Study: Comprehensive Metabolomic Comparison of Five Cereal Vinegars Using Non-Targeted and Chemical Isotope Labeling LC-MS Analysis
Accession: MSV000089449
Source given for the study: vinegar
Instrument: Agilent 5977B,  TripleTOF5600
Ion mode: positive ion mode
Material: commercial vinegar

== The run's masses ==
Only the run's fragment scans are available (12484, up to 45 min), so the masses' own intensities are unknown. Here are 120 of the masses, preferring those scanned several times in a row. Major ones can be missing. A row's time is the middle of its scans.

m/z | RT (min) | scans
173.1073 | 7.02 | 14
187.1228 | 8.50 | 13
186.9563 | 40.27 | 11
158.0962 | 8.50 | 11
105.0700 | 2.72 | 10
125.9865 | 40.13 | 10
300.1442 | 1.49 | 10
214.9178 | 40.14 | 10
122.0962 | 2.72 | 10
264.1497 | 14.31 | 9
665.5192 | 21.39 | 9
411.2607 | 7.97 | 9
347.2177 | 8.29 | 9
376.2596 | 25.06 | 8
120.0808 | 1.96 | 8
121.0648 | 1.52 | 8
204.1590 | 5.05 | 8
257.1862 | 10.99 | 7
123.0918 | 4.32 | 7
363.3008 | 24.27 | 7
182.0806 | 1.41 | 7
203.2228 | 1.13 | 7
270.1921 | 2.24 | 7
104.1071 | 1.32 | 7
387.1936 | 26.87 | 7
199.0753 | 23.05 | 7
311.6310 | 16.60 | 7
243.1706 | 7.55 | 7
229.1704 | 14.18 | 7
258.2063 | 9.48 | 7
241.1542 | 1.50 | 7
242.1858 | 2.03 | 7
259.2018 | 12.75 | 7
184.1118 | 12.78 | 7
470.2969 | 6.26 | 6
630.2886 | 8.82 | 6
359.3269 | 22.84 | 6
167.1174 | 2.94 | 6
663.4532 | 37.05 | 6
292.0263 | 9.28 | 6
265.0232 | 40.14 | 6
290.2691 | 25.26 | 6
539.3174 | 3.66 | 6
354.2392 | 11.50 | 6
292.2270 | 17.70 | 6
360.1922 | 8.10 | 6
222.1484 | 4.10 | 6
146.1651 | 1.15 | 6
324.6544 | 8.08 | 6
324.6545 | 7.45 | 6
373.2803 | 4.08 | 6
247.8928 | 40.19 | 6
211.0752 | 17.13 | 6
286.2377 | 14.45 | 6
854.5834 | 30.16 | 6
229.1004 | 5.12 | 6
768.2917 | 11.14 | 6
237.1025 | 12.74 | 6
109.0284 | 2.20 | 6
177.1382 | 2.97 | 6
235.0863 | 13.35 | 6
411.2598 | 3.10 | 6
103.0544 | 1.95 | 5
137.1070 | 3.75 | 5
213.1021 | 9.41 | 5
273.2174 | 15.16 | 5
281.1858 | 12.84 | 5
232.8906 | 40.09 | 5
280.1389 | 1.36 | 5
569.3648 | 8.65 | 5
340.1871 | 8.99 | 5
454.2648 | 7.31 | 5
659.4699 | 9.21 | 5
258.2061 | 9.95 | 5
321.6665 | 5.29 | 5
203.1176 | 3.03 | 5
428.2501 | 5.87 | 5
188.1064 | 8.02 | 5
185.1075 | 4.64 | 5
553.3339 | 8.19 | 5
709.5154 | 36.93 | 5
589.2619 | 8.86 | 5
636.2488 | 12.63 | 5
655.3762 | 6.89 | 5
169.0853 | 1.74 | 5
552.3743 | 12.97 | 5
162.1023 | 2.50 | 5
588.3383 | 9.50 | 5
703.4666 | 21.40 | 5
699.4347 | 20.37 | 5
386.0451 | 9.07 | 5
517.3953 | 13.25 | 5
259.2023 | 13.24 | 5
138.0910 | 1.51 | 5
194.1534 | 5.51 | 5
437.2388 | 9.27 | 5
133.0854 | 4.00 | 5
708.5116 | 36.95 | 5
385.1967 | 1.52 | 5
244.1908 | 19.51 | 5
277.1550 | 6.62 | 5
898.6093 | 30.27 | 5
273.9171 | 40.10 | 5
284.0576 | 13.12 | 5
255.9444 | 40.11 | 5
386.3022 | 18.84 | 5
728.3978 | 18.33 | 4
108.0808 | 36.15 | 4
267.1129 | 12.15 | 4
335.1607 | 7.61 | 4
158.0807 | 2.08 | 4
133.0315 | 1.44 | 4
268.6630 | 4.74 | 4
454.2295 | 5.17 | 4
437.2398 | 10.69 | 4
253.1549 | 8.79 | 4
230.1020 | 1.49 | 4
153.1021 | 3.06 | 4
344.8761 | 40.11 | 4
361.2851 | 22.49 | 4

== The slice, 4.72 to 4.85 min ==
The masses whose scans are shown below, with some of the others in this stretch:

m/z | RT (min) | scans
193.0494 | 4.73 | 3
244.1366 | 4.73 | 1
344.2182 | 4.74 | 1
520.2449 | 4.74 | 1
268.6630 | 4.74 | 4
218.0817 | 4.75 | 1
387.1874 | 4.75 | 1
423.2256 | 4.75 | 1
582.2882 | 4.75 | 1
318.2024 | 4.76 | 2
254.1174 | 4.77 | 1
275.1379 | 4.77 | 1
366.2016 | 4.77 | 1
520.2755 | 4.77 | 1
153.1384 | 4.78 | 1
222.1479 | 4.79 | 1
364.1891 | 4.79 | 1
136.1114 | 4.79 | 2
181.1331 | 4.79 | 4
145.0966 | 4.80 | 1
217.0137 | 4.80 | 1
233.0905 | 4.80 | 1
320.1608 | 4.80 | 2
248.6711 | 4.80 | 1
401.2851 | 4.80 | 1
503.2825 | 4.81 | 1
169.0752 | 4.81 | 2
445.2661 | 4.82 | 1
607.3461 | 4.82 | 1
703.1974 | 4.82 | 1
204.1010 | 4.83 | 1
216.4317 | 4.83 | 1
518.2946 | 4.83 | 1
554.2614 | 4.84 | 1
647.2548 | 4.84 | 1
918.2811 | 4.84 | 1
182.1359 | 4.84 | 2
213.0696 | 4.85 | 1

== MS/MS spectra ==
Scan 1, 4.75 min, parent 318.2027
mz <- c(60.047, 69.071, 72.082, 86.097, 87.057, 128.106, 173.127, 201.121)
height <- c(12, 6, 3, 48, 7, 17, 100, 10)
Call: Ion C14H28N3O5+, likely [M+H]+ of C14H27N3O5; structure open.
Candidates for C14H27N3O5 [M+H]+, with the chance of each:
  Ser-Ile-Val, CCC(C)C(NC(=O)C(N)CO)C(=O)NC(C(=O)O)C(C)C: 0.29
  Ser-Leu-Val, CC(C)CC(NC(=O)C(N)CO)C(=O)NC(C(=O)O)C(C)C: 0.11
  not listed: 0.60
Peaks:
  86.097 C5H12N+
  128.106 C7H14NO+
  173.127 C8H17N2O2+

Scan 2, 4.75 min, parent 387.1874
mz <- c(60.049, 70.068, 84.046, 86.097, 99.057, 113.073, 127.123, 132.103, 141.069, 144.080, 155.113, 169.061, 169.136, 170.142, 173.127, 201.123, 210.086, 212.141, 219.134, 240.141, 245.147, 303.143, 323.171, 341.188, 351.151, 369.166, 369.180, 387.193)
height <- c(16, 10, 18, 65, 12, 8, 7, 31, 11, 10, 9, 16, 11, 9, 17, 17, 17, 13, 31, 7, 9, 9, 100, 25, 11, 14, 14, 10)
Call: Ion C16H27N4O7+, likely [M+H]+ of C16H26N4O7; structure open.
Peaks:
  86.097 C5H12N+
  127.123 C7H15N2+
  132.103 C6H14NO2+
  144.080 C10H10N+
  169.061 C7H9N2O3+
  201.123 C9H17N2O3+
  210.086 C9H12N3O3+
  219.134 C9H19N2O4+
  323.171 C15H23N4O4+

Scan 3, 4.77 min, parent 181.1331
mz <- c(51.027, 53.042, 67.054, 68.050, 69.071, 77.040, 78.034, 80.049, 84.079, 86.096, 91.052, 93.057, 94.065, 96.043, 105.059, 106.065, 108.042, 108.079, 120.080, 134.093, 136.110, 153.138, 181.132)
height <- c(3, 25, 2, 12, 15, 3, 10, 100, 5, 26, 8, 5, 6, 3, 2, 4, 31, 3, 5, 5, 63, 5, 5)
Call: Ion C10H17N2O+, likely [M+H]+ of C10H16N2O; structure open.
Candidates for C10H16N2O [M+H]+, with the chance of each:
  NCCCCCn1cccc1C=O (in silico): 0.16
  not listed: 0.84
Peaks:
  68.050 C4H6N+
  69.071 C5H9+
  78.034 C5H4N+
  80.049 C5H6N+
  86.096 C5H12N+
  94.065 C6H8N+
  120.080 C8H10N+
  153.138 C9H17N2+
  181.132 precursor

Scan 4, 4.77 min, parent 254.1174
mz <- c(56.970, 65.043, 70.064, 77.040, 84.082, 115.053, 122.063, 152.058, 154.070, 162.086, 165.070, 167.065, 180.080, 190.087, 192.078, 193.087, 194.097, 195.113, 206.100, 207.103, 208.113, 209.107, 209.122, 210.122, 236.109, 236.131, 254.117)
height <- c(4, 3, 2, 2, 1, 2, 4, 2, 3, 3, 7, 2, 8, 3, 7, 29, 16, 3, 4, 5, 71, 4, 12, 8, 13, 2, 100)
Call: Neutral losses: CH2O2 to 208.113, C2H4O2 to 194.097.

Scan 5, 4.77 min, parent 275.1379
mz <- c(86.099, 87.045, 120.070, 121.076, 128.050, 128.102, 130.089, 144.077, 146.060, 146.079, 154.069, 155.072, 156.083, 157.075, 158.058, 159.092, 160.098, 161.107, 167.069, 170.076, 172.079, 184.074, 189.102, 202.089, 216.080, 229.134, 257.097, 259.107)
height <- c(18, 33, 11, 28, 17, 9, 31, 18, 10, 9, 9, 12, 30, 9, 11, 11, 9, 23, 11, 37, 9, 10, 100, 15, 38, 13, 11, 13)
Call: Neutral losses: CH2O2 to 229.134, C3H9NO2 to 184.074. Fragments with one fitting formula: 128.050 C9H6N+, 121.076 C7H9N2+, 87.045 C4H7O2+.

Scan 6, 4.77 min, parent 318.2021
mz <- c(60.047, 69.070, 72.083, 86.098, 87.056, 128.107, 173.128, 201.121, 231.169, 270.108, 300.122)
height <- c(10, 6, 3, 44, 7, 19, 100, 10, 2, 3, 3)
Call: Fragments with one fitting formula: 87.056 C3H7N2O+, 69.070 C5H9+.

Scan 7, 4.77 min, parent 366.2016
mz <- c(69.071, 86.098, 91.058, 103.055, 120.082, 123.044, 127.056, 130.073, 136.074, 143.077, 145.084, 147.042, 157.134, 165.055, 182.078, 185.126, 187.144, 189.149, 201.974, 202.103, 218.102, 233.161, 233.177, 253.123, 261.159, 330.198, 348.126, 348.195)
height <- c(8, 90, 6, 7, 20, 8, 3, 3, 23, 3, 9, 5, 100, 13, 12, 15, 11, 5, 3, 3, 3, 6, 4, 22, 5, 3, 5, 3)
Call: Ion C18H28N3O5+, likely [M+H]+ of C18H27N3O5; structure open.
Candidates for C18H27N3O5 [M+H]+, with the chance of each:
  Ile-Ala-Tyr, CCC(C)C(N)C(=O)NC(C)C(=O)NC(Cc1ccc(O)cc1)C(=O)O: 0.17
  Ala-Ile-Tyr, CCC(C)C(NC(=O)C(C)N)C(=O)NC(Cc1ccc(O)cc1)C(=O)O: 0.10
  Leu-Ala-Tyr, CC(C)CC(N)C(=O)NC(C)C(=O)NC(Cc1ccc(O)cc1)C(=O)O: 0.06
  not listed: 0.67
Peaks:
  69.071 C5H9+
  86.098 C5H12N+
  103.055 C8H7+
  120.082 C8H10N+
  123.044 C7H7O2+
  157.134 C8H17N2O+
  165.055 C9H9O3+
  182.078 C4H12N3O5+
  187.144 C9H19N2O2+
  189.149 C10H21O3+
  253.123 C17H17O2+
  261.159 C15H21N2O2+

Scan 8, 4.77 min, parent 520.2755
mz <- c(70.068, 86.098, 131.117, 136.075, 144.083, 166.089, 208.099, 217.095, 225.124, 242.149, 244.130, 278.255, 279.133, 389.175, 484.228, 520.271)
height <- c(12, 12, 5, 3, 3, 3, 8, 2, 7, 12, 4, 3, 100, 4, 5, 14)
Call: Ion C25H38N5O7+, likely [M+H]+ of C25H37N5O7; structure open.
Candidates for C25H37N5O7 [M+H]+, with the chance of each:
  CC(C)CC(N)C(=O)NC(CCC(N)=O)C(=O)N1CCCC1C(=O)NC(Cc1ccc(O)cc1)C(=O)O (in silico): 0.06
  CCC(C)C(N)C(=O)NC(CCC(N)=O)C(=O)N1CCCC1C(=O)NC(Cc1ccc(O)cc1)C(=O)O (in silico): 0.04
  not listed: 0.90
Peaks:
  225.124 C11H17N2O3+
  242.149 C11H20N3O3+
  244.130 C10H18N3O4+
  520.271 precursor

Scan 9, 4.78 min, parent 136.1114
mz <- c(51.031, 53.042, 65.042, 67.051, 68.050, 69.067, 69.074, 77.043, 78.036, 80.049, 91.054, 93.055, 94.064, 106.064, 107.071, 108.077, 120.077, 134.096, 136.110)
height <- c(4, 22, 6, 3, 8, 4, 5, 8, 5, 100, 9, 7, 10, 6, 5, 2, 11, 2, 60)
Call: Neutral losses: C4H8 to 80.049. Fragments with one fitting formula: 93.055 C3H9O3+, 91.054 C7H7+, 80.049 C5H6N+, 68.050 C4H6N+. Candidate ion formulas, none certain: C9H14N+, score 0.30.

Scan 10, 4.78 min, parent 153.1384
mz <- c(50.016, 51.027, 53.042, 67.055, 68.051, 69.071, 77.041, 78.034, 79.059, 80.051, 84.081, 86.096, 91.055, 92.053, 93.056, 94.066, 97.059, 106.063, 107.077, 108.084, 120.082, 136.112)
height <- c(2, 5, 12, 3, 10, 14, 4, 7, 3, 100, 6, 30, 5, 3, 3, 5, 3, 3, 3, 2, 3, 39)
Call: Ion formula probably C9H17N2+. This scan alone may not settle the call. Some main peaks are unassigned, so the spectrum may be mixed.

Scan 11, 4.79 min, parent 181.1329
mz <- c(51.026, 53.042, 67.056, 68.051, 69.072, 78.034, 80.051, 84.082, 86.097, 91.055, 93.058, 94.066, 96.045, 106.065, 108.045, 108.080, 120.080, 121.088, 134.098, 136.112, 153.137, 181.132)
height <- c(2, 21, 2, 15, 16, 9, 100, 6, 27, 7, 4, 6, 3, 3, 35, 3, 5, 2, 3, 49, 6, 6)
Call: Ion C10H17N2O+, likely [M+H]+ of C10H16N2O; structure open.

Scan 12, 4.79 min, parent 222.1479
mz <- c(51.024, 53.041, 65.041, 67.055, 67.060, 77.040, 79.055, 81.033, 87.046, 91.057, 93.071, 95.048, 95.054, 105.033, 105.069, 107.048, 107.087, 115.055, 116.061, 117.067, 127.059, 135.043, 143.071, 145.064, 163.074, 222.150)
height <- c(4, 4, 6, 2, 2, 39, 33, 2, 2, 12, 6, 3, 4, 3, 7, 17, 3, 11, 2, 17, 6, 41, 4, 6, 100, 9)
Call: Ion formula probably C13H20NO2+. This spectrum alone may not be enough to confirm it.

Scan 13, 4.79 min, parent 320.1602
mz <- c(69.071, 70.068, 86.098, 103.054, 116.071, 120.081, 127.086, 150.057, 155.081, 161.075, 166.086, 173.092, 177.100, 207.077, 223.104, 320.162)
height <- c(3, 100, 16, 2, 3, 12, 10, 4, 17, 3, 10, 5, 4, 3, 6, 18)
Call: Composition C16H22N3O4+; not identified further. Some main peaks are unassigned, so the spectrum may be mixed.

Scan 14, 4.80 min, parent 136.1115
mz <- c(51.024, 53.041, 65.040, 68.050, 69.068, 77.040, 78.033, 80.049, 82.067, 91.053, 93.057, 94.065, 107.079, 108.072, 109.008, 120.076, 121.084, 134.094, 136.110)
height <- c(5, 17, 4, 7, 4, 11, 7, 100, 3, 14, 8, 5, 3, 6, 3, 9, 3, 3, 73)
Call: Neutral losses: C2H7N to 91.053, C4H8 to 80.049. Candidate ion formulas, none certain: C9H14N+, score 0.85. If right, neutral C9H13N, [M+H]+. Assuming C9H14N+: assigned ions: 94.065 C6H8N+, 80.049 C5H6N+, 78.033 C5H4N+, 77.040 C6H5+, 68.050 C4H6N+, 51.024 C4H3+.

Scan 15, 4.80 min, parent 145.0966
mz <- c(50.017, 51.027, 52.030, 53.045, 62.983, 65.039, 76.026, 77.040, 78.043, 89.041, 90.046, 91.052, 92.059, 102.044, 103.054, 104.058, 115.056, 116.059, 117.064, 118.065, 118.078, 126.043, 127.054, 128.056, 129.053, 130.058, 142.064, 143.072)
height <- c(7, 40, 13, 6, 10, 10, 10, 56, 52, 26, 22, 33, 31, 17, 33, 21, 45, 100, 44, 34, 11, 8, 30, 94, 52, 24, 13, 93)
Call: Ion formula probably C6H13N2O2+.

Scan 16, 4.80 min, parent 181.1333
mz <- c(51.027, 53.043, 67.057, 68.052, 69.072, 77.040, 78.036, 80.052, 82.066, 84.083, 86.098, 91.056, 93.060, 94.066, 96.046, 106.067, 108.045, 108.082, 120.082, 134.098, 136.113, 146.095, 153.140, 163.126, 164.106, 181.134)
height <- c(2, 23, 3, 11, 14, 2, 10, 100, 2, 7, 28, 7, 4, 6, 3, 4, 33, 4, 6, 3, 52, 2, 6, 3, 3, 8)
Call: Neutral losses: CH3NO to 136.113. Fragments with one fitting formula: 136.113 C9H14N+, 120.082 C8H10N+, 108.045 C6H6NO+.

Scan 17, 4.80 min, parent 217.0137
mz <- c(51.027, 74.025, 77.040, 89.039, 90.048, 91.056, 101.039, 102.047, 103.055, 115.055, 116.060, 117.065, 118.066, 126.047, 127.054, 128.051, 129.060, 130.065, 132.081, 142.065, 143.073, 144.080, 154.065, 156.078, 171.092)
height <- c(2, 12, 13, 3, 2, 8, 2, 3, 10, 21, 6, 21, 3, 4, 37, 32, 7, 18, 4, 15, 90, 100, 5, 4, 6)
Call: No annotation.

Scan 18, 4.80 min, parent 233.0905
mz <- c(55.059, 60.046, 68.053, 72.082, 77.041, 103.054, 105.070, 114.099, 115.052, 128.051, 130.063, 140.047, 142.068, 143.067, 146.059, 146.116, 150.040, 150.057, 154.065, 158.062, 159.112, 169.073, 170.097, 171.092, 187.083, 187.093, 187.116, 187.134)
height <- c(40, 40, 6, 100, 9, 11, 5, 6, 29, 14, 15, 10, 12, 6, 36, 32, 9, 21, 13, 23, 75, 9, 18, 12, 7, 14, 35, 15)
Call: Ion formula probably C12H13N2O3+. This spectrum alone may not be enough to confirm it. Some main peaks are unassigned, so the spectrum may be mixed.

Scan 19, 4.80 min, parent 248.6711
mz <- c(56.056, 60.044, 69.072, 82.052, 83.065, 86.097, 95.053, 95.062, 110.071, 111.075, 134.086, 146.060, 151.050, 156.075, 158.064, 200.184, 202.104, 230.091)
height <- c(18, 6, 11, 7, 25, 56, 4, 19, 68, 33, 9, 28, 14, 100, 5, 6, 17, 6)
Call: Unknown.

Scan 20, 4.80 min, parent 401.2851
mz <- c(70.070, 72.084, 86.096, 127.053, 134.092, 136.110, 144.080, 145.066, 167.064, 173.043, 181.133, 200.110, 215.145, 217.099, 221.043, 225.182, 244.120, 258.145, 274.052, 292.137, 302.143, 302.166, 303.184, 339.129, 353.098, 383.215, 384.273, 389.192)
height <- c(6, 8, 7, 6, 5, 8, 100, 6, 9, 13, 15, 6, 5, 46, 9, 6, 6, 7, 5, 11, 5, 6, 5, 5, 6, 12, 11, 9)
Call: Fragments with one fitting formula: 144.080 C10H10N+, 86.096 C5H12N+.

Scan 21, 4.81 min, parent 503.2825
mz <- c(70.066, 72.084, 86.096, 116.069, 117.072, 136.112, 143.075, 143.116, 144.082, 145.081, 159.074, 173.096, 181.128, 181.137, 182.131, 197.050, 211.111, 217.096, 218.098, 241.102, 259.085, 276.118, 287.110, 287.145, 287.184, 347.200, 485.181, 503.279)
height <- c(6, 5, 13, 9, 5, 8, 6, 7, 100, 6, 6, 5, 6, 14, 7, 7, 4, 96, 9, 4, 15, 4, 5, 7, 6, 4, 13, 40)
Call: Ion formula probably C21H39N6O8+. This spectrum alone may not be enough to confirm it.
Peaks:
  70.066 C4H8N+
  86.096 C5H12N+
  136.112 C9H14N+
  144.082 C10H10N+
  173.096 C12H13O+
  276.118 C10H18N3O6+
  287.110 C9H15N6O5+
  503.279 precursor

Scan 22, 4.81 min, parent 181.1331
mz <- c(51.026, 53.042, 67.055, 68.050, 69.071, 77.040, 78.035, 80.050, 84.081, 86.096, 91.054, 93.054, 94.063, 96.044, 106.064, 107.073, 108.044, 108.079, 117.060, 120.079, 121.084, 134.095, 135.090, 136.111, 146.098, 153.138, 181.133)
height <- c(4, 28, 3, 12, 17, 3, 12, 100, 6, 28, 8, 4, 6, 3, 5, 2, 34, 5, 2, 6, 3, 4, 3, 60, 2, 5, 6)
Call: Ion C10H17N2O+, likely [M+H]+ of C10H16N2O; structure open.
Candidates for C10H16N2O [M+H]+, with the chance of each:
  NCCCCCn1cccc1C=O (in silico): 0.16
  not listed: 0.84
Peaks:
  68.050 C4H6N+
  69.071 C5H9+
  78.035 C5H4N+
  80.050 C5H6N+
  84.081 C5H10N+
  86.096 C5H12N+
  91.054 C7H7+
  108.044 C6H6NO+
  153.138 C9H17N2+
  181.133 precursor

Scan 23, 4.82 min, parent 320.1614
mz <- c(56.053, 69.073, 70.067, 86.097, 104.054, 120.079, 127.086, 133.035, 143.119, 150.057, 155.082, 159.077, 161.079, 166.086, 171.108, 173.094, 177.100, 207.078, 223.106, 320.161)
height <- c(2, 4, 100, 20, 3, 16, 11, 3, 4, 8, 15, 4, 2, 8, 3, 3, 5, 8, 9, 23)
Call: Ion formula probably C16H22N3O4+. Some main peaks are unassigned, so the spectrum may be mixed.

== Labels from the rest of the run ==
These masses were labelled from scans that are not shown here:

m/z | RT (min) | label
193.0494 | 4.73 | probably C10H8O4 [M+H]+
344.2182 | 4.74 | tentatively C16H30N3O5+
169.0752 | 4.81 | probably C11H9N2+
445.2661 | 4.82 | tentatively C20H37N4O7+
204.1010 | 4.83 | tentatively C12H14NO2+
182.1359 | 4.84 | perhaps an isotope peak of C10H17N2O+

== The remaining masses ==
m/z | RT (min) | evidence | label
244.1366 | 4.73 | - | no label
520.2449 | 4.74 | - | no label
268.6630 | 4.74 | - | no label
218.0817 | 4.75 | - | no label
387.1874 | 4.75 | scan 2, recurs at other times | probably C16H26N4O7 [M+H]+ (perhaps background, or a peak's tail)
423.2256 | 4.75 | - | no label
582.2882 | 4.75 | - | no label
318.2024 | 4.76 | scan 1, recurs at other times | probably C14H27N3O5 [M+H]+ (perhaps background, or a peak's tail)
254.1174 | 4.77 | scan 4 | no label
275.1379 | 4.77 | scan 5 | no label
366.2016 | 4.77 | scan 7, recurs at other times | probably C18H27N3O5 [M+H]+ (perhaps background, or a peak's tail)
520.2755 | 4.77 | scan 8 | probably C25H37N5O7 [M+H]+
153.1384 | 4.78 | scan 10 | tentatively C9H17N2+ (the spectrum may be mixed)
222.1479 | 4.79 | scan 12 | tentatively C13H20NO2+
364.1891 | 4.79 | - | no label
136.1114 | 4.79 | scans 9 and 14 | no label
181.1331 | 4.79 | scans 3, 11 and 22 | probably C10H16N2O [M+H]+
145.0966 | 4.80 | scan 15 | tentatively C6H13N2O2+
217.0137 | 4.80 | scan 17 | no label
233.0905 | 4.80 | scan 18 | tentatively C12H13N2O3+ (the spectrum may be mixed)
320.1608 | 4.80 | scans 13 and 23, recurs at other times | probably C16H22N3O4+ (the spectrum may be mixed) (perhaps background, or a peak's tail)
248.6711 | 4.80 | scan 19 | no label
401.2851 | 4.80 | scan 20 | no label
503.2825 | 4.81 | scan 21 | tentatively C21H39N6O8+
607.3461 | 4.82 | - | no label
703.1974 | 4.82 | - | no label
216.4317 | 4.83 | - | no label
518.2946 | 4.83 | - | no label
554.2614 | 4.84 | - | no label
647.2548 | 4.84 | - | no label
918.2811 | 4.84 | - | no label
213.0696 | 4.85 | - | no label